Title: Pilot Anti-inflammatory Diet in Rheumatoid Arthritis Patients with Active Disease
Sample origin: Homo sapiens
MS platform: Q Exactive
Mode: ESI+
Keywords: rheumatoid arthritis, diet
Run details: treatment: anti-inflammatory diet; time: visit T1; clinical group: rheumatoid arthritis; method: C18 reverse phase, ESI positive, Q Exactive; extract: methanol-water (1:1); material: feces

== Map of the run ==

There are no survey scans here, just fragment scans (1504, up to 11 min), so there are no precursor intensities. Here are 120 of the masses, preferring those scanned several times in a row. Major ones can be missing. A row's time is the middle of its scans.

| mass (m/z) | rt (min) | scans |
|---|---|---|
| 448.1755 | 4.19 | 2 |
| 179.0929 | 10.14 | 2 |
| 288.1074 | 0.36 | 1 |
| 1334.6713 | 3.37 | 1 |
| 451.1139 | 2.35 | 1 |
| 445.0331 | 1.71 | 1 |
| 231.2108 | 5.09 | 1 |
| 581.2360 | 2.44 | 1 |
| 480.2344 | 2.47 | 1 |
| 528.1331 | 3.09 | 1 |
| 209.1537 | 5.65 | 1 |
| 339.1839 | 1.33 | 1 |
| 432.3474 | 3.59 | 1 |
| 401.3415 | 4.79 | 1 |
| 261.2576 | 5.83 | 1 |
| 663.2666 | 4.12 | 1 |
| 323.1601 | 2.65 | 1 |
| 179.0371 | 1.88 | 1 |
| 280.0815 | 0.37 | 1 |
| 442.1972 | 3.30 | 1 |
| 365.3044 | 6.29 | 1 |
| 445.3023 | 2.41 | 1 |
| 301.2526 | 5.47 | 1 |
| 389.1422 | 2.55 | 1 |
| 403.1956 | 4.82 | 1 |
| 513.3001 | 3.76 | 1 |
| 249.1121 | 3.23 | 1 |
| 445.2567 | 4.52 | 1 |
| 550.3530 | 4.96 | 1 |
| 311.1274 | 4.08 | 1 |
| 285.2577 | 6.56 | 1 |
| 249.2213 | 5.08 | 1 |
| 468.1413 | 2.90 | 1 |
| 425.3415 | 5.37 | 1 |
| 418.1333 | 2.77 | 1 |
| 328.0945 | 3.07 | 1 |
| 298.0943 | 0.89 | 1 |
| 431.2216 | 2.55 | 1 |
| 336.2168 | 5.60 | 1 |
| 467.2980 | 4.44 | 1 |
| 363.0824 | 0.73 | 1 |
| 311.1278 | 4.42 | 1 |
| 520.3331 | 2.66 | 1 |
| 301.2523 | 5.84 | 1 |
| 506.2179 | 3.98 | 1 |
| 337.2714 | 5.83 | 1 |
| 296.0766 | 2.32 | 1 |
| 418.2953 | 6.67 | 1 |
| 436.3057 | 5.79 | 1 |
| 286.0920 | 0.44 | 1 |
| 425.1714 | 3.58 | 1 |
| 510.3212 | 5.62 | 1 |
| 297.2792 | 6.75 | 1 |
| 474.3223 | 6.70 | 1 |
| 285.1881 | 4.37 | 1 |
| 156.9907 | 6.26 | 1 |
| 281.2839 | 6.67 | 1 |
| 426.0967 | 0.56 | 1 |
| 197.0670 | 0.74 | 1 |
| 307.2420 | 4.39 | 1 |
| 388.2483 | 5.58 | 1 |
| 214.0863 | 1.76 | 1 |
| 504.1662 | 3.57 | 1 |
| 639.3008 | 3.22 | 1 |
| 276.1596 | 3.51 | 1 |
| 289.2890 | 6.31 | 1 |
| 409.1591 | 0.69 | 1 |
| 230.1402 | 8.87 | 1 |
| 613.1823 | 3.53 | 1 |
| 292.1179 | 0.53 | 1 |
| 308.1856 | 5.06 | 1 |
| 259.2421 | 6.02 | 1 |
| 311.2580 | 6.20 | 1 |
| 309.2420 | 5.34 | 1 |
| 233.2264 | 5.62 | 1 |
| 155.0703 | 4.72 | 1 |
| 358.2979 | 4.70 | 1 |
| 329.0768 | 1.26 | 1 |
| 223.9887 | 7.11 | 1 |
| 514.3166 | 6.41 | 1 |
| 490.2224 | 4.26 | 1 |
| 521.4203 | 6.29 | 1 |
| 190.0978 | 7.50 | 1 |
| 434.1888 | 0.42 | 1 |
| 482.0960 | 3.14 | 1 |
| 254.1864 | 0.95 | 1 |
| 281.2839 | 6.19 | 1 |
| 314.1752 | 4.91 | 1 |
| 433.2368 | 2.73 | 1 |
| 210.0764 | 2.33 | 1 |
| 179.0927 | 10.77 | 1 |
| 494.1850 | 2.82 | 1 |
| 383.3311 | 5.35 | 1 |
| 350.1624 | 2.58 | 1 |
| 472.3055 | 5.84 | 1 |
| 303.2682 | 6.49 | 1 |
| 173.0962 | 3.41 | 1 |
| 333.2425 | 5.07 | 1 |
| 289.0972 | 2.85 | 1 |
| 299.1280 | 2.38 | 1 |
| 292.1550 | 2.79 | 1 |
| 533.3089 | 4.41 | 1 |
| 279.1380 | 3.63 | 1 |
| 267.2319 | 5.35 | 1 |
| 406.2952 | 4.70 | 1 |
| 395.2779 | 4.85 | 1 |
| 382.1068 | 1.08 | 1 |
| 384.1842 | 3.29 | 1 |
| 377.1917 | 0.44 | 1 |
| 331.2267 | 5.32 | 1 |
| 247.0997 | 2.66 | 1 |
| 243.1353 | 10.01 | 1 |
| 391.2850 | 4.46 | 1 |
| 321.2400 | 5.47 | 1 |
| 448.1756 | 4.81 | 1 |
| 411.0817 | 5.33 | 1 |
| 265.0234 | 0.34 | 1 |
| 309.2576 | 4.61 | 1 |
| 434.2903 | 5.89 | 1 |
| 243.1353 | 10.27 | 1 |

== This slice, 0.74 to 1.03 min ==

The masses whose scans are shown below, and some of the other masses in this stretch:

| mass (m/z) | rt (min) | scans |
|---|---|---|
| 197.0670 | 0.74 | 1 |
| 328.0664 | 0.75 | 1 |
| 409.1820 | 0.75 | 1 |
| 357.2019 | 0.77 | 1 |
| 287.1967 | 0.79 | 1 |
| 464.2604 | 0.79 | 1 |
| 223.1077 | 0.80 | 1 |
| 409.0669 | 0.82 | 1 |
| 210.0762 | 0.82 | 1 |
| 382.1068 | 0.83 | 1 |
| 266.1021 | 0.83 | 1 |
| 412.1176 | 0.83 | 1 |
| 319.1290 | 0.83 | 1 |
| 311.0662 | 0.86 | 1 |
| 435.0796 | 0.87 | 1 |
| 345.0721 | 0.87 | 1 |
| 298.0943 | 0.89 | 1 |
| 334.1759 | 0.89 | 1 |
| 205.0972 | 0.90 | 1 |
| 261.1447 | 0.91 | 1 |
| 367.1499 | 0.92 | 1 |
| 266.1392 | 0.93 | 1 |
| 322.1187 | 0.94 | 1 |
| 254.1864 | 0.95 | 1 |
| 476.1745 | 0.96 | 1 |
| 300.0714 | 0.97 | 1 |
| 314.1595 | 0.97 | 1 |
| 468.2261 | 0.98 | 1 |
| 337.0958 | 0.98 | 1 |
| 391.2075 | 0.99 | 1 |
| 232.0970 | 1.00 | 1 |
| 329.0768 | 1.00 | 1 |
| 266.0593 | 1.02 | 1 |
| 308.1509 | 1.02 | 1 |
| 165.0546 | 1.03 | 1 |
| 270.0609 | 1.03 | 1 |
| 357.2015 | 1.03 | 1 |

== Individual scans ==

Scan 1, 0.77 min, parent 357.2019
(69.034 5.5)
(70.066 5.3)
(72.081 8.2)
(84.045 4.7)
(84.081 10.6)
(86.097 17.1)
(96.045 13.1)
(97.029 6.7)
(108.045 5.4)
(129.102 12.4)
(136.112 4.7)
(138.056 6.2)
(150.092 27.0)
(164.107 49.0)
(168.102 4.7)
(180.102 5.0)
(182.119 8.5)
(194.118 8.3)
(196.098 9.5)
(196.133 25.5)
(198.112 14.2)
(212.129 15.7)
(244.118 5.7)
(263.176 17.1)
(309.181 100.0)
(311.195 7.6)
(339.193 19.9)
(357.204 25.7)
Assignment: Assigned product ions: 309.181 C16H25N2O4+, 164.107 C10H14NO+. Ion formula probably C17H29N2O6+. Confidence 0.53.

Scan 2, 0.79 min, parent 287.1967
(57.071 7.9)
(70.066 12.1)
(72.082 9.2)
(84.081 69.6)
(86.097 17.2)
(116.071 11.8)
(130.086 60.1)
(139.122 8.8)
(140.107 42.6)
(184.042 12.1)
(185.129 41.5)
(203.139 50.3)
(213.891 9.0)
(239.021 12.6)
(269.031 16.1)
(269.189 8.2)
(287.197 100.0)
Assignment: Fragments: 203.139 C9H19N2O3+, 185.129 C9H17N2O2+, 140.107 C8H14NO+, 130.086 C6H12NO2+, 86.097 C5H12N+, 84.081 C5H10N+. C14H27N2O4+; most likely C14H26N2O4 as [M+H]+. No structure assigned. Confidence 0.95.

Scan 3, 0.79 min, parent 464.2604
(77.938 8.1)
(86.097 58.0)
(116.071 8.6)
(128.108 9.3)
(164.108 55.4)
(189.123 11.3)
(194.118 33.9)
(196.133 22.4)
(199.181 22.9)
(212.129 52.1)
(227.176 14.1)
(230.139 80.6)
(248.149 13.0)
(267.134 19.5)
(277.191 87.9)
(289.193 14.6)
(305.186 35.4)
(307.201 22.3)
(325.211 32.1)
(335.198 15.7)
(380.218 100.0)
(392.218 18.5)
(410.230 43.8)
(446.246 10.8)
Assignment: Assigned ions: 380.218 C19H30N3O5+, 230.139 C11H20NO4+, 164.108 C10H14NO+, 86.097 C5H12N+. C20H38N3O9+; most likely C20H37N3O9 as [M+H]+. No structure assigned. Confidence 0.97.
Candidates for C20H37N3O9 [M+H]+, with the chance of each:
- 0.11 CC(C)CC(NCC(=O)C(O)C(O)C(O)CO)C(=O)NC(CC(C)C)C(=O)NCC(=O)O (in silico)
- 0.89 other

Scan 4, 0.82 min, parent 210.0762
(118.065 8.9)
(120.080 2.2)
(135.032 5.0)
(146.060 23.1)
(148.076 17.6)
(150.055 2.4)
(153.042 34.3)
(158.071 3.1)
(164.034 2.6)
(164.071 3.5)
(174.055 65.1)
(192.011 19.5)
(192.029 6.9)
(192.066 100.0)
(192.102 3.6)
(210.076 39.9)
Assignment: C10H12NO4+; most likely C10H11NO4 as [M+H]+. No structure assigned. Confidence 0.93.
Candidates for C10H11NO4 [M+H]+, with the chance of each:
- 0.24 CC(=O)CNc1cc(C(=O)O)ccc1O
- 0.76 other

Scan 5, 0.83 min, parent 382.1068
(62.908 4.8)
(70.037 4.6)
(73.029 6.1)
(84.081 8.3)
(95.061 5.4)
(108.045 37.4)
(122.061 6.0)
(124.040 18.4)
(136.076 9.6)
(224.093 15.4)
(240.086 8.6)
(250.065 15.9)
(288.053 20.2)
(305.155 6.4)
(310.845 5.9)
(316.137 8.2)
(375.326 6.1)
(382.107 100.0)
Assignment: C16H20N3O6S+; most likely C16H19N3O6S as [M+H]+. No structure assigned. A better scan would help confirm this. Confidence 0.92.
Candidates for C16H19N3O6S [M+H]+, with the chance of each:
- 0.20 O=S(=O)(Nc1ccccn1)c1ccc(NC2OCC(O)C(O)C2O)cc1 (in silico)
- 0.04 O=S(=O)(Nc1ccccn1)c1ccc(N=CC(O)C(O)C(O)CO)cc1
- 0.76 other

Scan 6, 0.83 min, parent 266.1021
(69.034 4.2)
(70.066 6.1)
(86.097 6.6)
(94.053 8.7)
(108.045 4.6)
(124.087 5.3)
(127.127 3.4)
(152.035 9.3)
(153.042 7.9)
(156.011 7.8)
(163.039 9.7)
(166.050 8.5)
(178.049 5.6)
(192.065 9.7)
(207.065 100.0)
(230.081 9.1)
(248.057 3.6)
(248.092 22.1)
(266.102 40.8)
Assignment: Assigned ions: 248.092 C13H14NO4+, 230.081 C13H12NO3+, 207.065 C11H11O4+, 192.065 C10H10NO3+, 163.039 C9H7O3+, 152.035 C7H6NO3+. Ion formula probably C13H16NO5+. Confidence 0.75.

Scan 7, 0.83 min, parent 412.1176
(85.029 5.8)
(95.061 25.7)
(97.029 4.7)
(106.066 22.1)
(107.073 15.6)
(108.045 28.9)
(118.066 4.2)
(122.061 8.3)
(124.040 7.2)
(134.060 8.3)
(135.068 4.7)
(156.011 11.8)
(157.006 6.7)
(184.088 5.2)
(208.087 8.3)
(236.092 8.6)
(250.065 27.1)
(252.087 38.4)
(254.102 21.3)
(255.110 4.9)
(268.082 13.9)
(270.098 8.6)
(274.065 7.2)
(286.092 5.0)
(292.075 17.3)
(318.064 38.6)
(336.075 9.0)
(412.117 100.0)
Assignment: Fragment formulas: 318.064 C12H16NO7S+, 252.087 C12H14NO5+, 108.045 C6H6NO+. Likely O=S(=O)(Nc1ccccn1)c1ccc(NC2OC(CO)C(O)C(O)C2O)cc1 (C17H21N3O7S, [M+H]+). Confidence 0.73. Likely class: Benzene and substituted derivatives.
Candidates for C17H21N3O7S [M+H]+, with the chance of each:
- 0.73 O=S(=O)(Nc1ccccn1)c1ccc(NC2OC(CO)C(O)C(O)C2O)cc1
- 0.27 other

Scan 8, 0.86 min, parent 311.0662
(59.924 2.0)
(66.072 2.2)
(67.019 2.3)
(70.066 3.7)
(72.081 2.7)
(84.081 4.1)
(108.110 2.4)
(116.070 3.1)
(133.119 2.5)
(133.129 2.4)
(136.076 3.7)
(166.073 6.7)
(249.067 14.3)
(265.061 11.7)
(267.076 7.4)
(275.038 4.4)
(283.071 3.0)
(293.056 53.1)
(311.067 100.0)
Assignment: Fragment formulas: 293.056 C16H9N2O4+, 267.076 C15H11N2O3+, 265.061 C15H9N2O3+, 249.067 C15H9N2O2+. C16H11N2O5+; most likely C16H10N2O5 as [M+H]+. No structure assigned. Confidence 0.70.

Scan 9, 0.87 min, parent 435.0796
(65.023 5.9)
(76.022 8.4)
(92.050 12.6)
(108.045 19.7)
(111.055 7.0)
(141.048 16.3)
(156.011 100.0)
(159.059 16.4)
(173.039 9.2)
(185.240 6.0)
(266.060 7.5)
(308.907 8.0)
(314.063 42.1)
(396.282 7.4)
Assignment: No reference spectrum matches. Tentative formulas, best first: C26H15N2O3S+, score 0.29; C18H19N4O5S2+, score 0.15. Small ions: 111.055 C5H7N2O+, 108.045 C6H6NO+, 92.050 C6H6N+.

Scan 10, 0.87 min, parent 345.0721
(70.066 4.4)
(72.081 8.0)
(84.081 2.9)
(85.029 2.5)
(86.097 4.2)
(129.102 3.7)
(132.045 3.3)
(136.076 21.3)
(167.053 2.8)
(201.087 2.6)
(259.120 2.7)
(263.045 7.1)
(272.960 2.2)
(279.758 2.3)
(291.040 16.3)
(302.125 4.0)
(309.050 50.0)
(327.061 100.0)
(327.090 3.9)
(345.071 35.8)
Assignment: Peaks explained: 327.061 C16H11N2O6+, 309.050 C16H9N2O5+. Ion formula probably C16H13N2O7+. Confidence 0.60.

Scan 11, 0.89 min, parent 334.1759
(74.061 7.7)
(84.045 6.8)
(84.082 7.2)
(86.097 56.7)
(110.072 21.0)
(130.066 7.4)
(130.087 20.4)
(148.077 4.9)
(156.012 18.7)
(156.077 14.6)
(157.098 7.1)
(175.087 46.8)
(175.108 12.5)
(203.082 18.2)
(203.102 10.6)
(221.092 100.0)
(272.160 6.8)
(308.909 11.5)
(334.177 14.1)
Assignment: Fragments: 221.092 C11H13N2O3+, 175.087 C10H11N2O+, 110.072 C5H8N3+, 86.097 C5H12N+. C17H24N3O4+; most likely C17H23N3O4 as [M+H]+. No structure assigned. Confidence 0.74.
Candidates for C17H23N3O4 [M+H]+, with the chance of each:
- 0.14 CC(C)CC(NC(=O)C(N)CC1C(=O)Nc2ccccc21)C(=O)O
- 0.07 CC(C)CC(N)C(=O)NC(CC1C(=O)Nc2ccccc21)C(=O)O (in silico)
- 0.79 other

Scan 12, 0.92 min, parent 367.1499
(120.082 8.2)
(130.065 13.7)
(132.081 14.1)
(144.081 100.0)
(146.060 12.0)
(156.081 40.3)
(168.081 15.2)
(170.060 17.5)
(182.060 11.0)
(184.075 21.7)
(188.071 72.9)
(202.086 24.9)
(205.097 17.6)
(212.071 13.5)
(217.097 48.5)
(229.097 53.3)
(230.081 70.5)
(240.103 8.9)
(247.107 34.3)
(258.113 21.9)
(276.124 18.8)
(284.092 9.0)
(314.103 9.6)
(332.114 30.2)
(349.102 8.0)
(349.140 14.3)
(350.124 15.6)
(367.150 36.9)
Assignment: Fragment formulas: 230.081 C13H12NO3+, 188.071 C11H10NO2+, 144.081 C10H10N+. Likely 1-beta-D-Glucopyranosyl-L-tryptophan, NC(Cc1cn(C2OC(CO)C(O)C(O)C2O)c2ccccc12)C(=O)O or a close isomer (C17H22N2O7, [M+H]+). Confidence 0.74.

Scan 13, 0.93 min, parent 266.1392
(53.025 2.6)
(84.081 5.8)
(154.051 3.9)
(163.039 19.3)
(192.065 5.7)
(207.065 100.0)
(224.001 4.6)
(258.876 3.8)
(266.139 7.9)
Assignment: Ion formula probably C14H20NO4+. A better scan would help confirm this. Confidence 0.70.

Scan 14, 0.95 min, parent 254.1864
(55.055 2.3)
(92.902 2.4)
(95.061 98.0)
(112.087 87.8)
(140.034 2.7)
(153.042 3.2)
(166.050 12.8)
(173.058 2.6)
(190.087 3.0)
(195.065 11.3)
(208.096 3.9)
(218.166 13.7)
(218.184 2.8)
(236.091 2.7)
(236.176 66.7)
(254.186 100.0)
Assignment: Fragment formulas: 236.176 C13H22N3O+, 218.166 C13H20N3+, 112.087 C5H10N3+, 95.061 C5H7N2+. C13H24N3O2+; most likely C13H23N3O2 as [M+H]+. No structure assigned. Confidence 0.95.
Candidates for C13H23N3O2 [M+H]+, with the chance of each:
- 0.14 CCCCCC(O)CC(=O)NCCc1cnc[nH]1 (in silico)
- 0.86 other

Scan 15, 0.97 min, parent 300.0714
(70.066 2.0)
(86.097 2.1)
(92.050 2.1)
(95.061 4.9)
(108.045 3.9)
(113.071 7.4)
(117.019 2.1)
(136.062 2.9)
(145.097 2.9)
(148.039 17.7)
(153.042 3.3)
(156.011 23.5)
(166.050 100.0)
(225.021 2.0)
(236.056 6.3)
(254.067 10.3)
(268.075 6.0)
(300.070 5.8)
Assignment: Assigned product ions: 166.050 C8H8NO3+, 148.039 C8H6NO2+. C12H14NO8+; most likely C12H13NO8 as [M+H]+. No structure assigned. Confidence 0.96.

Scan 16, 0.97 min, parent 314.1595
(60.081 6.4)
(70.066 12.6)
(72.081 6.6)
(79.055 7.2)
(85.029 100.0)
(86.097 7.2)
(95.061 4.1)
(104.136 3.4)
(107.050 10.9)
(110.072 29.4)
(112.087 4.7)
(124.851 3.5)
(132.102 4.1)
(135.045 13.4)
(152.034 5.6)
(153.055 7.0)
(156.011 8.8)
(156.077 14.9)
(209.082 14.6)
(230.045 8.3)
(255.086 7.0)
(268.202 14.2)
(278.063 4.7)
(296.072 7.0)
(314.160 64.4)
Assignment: Fragments: 209.082 C11H13O4+, 135.045 C8H7O2+, 85.029 C4H5O2+, 70.066 C4H8N+. C15H24NO6+; most likely C15H23NO6 as [M+H]+. No structure assigned. Confidence 0.86.

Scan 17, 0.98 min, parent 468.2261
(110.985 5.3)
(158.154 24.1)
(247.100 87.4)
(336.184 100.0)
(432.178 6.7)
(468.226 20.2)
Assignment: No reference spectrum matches. Formula: undetermined. Neutral losses: C5H8O4 to 336.184. Small ions: 158.154 C9H20NO+.

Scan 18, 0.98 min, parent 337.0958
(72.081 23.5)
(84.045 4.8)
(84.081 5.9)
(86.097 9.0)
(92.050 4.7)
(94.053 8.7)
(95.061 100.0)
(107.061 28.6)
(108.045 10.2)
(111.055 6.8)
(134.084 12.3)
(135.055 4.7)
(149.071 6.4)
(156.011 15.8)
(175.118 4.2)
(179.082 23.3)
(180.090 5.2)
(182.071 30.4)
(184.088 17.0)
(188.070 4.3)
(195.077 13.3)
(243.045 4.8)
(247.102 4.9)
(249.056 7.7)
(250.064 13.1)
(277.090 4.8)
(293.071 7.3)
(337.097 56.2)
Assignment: Fragments: 182.071 C11H8N3+, 95.061 C5H7N2+. Ion formula probably C14H17N4O4S+. Confidence 0.70.

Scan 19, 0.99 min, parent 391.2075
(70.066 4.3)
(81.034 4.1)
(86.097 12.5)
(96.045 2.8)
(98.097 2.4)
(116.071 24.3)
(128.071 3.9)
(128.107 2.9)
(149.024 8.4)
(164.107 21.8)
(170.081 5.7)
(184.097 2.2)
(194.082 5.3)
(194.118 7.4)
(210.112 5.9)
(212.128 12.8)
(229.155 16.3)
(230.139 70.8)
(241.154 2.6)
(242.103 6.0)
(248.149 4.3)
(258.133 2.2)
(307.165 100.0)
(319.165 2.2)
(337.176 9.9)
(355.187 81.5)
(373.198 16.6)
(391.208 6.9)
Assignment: Assigned ions: 355.187 C17H27N2O6+, 307.165 C16H23N2O4+, 230.139 C11H20NO4+, 116.071 C5H10NO2+. C17H31N2O8+; most likely C17H30N2O8 as [M+H]+. No structure assigned. Confidence 0.99.
Candidates for C17H30N2O8 [M+H]+, with the chance of each:
- 0.15 CC(C)CC(NCC(=O)C(O)C(O)C(O)CO)C(=O)N1CCCC1C(=O)O (in silico)
- 0.85 other

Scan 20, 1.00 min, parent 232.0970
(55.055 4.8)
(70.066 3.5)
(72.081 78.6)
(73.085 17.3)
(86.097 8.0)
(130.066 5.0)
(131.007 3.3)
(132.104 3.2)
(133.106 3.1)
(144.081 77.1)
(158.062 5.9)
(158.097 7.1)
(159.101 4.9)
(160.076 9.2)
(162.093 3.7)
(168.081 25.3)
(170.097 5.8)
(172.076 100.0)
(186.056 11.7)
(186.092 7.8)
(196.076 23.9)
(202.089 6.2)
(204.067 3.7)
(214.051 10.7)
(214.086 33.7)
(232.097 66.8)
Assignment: Fragment formulas: 172.076 C11H10NO+, 144.081 C10H10N+. The ion is C13H14NO3+. Confidence 0.98.
Candidates for C13H13NO3 [M+H]+, with the chance of each:
- 0.24 2-(1,3,4,9-tetrahydropyrano[3,4-b]indol-1-yl)acetic acid, O=C(O)CC1OCCc2c1[nH]c1ccccc21
- 0.04 5-(1H-indol-3-yl)-2-oxopentanoic acid, O=C(O)C(=O)CCCc1c[nH]c2ccccc12
- 0.72 other

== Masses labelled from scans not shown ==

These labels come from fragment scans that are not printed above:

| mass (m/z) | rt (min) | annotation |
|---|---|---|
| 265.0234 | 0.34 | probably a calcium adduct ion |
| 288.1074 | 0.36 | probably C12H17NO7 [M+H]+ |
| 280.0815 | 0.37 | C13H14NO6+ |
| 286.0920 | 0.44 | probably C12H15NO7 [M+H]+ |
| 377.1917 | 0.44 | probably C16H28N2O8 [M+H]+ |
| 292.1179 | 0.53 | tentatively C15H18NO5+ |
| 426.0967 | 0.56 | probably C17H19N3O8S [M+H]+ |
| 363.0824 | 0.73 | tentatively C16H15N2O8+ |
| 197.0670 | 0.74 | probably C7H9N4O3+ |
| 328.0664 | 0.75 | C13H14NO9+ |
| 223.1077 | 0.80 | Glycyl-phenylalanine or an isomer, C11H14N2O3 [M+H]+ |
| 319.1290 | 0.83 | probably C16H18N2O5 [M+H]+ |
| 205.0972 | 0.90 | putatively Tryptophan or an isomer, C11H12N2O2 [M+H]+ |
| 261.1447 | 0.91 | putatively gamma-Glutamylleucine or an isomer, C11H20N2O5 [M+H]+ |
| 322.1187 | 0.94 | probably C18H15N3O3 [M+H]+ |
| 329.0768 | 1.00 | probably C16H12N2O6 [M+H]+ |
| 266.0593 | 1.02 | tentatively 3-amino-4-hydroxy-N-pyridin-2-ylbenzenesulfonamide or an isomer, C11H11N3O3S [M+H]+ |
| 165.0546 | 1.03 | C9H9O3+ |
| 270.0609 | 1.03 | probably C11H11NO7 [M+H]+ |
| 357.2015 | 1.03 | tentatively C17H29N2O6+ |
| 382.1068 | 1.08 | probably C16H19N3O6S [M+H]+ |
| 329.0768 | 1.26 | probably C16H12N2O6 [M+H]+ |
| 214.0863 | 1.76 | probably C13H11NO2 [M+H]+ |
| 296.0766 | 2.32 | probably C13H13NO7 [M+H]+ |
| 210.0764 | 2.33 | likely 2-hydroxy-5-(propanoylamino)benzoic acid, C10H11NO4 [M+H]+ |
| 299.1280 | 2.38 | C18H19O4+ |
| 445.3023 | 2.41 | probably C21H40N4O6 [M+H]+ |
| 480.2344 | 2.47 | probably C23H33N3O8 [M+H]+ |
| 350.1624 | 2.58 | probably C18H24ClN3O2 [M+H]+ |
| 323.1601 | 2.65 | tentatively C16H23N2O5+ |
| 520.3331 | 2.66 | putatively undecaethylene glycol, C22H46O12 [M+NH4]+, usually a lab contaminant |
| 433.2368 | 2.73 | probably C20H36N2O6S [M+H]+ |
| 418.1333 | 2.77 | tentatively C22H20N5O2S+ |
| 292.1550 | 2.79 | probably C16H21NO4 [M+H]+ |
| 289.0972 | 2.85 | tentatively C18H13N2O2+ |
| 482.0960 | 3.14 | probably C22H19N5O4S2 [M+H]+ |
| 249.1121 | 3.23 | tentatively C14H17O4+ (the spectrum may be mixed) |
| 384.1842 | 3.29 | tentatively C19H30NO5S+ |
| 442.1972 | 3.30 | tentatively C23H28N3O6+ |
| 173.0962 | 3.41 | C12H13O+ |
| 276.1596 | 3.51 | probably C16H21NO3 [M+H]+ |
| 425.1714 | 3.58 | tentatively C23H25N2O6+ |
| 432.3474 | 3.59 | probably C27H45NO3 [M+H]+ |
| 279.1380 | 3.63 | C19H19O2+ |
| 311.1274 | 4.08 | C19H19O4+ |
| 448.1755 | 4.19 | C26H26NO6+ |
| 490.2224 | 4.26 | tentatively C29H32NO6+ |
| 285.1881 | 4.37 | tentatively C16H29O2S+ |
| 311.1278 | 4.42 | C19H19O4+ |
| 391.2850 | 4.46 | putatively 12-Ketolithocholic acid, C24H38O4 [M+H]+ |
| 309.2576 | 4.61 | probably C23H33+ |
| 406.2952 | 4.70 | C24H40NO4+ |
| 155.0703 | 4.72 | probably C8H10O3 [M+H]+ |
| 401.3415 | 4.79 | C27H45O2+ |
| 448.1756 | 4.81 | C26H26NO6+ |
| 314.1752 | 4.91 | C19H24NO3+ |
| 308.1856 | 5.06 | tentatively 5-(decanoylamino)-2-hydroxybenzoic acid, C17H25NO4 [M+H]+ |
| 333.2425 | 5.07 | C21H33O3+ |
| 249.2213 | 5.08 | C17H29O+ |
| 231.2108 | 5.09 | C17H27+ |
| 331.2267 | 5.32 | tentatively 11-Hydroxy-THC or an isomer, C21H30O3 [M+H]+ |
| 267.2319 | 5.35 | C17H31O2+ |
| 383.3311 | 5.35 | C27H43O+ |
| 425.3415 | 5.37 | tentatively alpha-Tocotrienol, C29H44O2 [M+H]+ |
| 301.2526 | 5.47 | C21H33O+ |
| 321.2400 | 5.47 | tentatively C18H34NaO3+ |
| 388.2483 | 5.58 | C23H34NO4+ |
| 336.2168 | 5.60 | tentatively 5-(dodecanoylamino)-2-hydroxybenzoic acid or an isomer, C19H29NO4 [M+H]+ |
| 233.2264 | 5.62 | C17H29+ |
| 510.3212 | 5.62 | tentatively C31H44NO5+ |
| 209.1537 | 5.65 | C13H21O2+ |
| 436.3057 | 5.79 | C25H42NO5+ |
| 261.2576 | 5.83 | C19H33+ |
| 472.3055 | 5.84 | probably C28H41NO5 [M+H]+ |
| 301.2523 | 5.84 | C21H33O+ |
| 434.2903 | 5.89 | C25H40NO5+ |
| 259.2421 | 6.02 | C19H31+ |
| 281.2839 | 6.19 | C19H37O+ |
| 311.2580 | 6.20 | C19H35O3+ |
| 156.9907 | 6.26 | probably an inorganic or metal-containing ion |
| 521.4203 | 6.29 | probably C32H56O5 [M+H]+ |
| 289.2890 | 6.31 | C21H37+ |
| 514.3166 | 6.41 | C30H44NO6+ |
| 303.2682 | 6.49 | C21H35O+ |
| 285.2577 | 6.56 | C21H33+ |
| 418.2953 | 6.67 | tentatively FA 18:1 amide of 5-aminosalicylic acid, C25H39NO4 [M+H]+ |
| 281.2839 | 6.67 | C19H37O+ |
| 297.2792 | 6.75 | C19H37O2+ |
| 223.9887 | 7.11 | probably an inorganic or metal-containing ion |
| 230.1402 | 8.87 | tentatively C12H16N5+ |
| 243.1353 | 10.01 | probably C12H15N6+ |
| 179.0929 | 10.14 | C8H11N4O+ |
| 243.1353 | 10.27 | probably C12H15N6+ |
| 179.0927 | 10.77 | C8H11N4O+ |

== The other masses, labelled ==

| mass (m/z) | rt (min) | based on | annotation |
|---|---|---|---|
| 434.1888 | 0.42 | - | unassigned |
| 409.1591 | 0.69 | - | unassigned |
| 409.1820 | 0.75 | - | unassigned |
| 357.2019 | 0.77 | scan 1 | tentatively C17H29N2O6+ |
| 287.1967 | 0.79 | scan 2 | probably C14H26N2O4 [M+H]+ |
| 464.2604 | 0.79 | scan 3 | probably C20H37N3O9 [M+H]+ |
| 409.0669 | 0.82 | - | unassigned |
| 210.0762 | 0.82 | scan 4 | probably C10H11NO4 [M+H]+ |
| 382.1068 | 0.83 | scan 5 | probably C16H19N3O6S [M+H]+ |
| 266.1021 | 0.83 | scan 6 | tentatively C13H16NO5+ |
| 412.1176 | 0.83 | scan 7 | likely O=S(=O)(Nc1ccccn1)c1ccc(NC2OC(CO)C(O)C(O)C2O)cc1, C17H21N3O7S [M+H]+ |
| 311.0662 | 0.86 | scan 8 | probably C16H10N2O5 [M+H]+ |
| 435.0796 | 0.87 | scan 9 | unassigned |
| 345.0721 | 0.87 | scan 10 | tentatively C16H13N2O7+ |
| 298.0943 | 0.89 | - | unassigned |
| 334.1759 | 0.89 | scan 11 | probably C17H23N3O4 [M+H]+ |
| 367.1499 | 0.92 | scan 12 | likely 1-beta-D-Glucopyranosyl-L-tryptophan or an isomer, C17H22N2O7 [M+H]+ |
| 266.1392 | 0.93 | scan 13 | tentatively C14H20NO4+ |
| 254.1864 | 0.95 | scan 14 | probably C13H23N3O2 [M+H]+ |
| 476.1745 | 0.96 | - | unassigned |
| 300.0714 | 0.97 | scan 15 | probably C12H13NO8 [M+H]+ |
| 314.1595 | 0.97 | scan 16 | probably C15H23NO6 [M+H]+ |
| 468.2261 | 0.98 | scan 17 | unassigned |
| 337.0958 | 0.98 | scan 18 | tentatively C14H17N4O4S+ |
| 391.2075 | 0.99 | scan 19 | probably C17H30N2O8 [M+H]+ |
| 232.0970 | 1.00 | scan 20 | C13H14NO3+ |
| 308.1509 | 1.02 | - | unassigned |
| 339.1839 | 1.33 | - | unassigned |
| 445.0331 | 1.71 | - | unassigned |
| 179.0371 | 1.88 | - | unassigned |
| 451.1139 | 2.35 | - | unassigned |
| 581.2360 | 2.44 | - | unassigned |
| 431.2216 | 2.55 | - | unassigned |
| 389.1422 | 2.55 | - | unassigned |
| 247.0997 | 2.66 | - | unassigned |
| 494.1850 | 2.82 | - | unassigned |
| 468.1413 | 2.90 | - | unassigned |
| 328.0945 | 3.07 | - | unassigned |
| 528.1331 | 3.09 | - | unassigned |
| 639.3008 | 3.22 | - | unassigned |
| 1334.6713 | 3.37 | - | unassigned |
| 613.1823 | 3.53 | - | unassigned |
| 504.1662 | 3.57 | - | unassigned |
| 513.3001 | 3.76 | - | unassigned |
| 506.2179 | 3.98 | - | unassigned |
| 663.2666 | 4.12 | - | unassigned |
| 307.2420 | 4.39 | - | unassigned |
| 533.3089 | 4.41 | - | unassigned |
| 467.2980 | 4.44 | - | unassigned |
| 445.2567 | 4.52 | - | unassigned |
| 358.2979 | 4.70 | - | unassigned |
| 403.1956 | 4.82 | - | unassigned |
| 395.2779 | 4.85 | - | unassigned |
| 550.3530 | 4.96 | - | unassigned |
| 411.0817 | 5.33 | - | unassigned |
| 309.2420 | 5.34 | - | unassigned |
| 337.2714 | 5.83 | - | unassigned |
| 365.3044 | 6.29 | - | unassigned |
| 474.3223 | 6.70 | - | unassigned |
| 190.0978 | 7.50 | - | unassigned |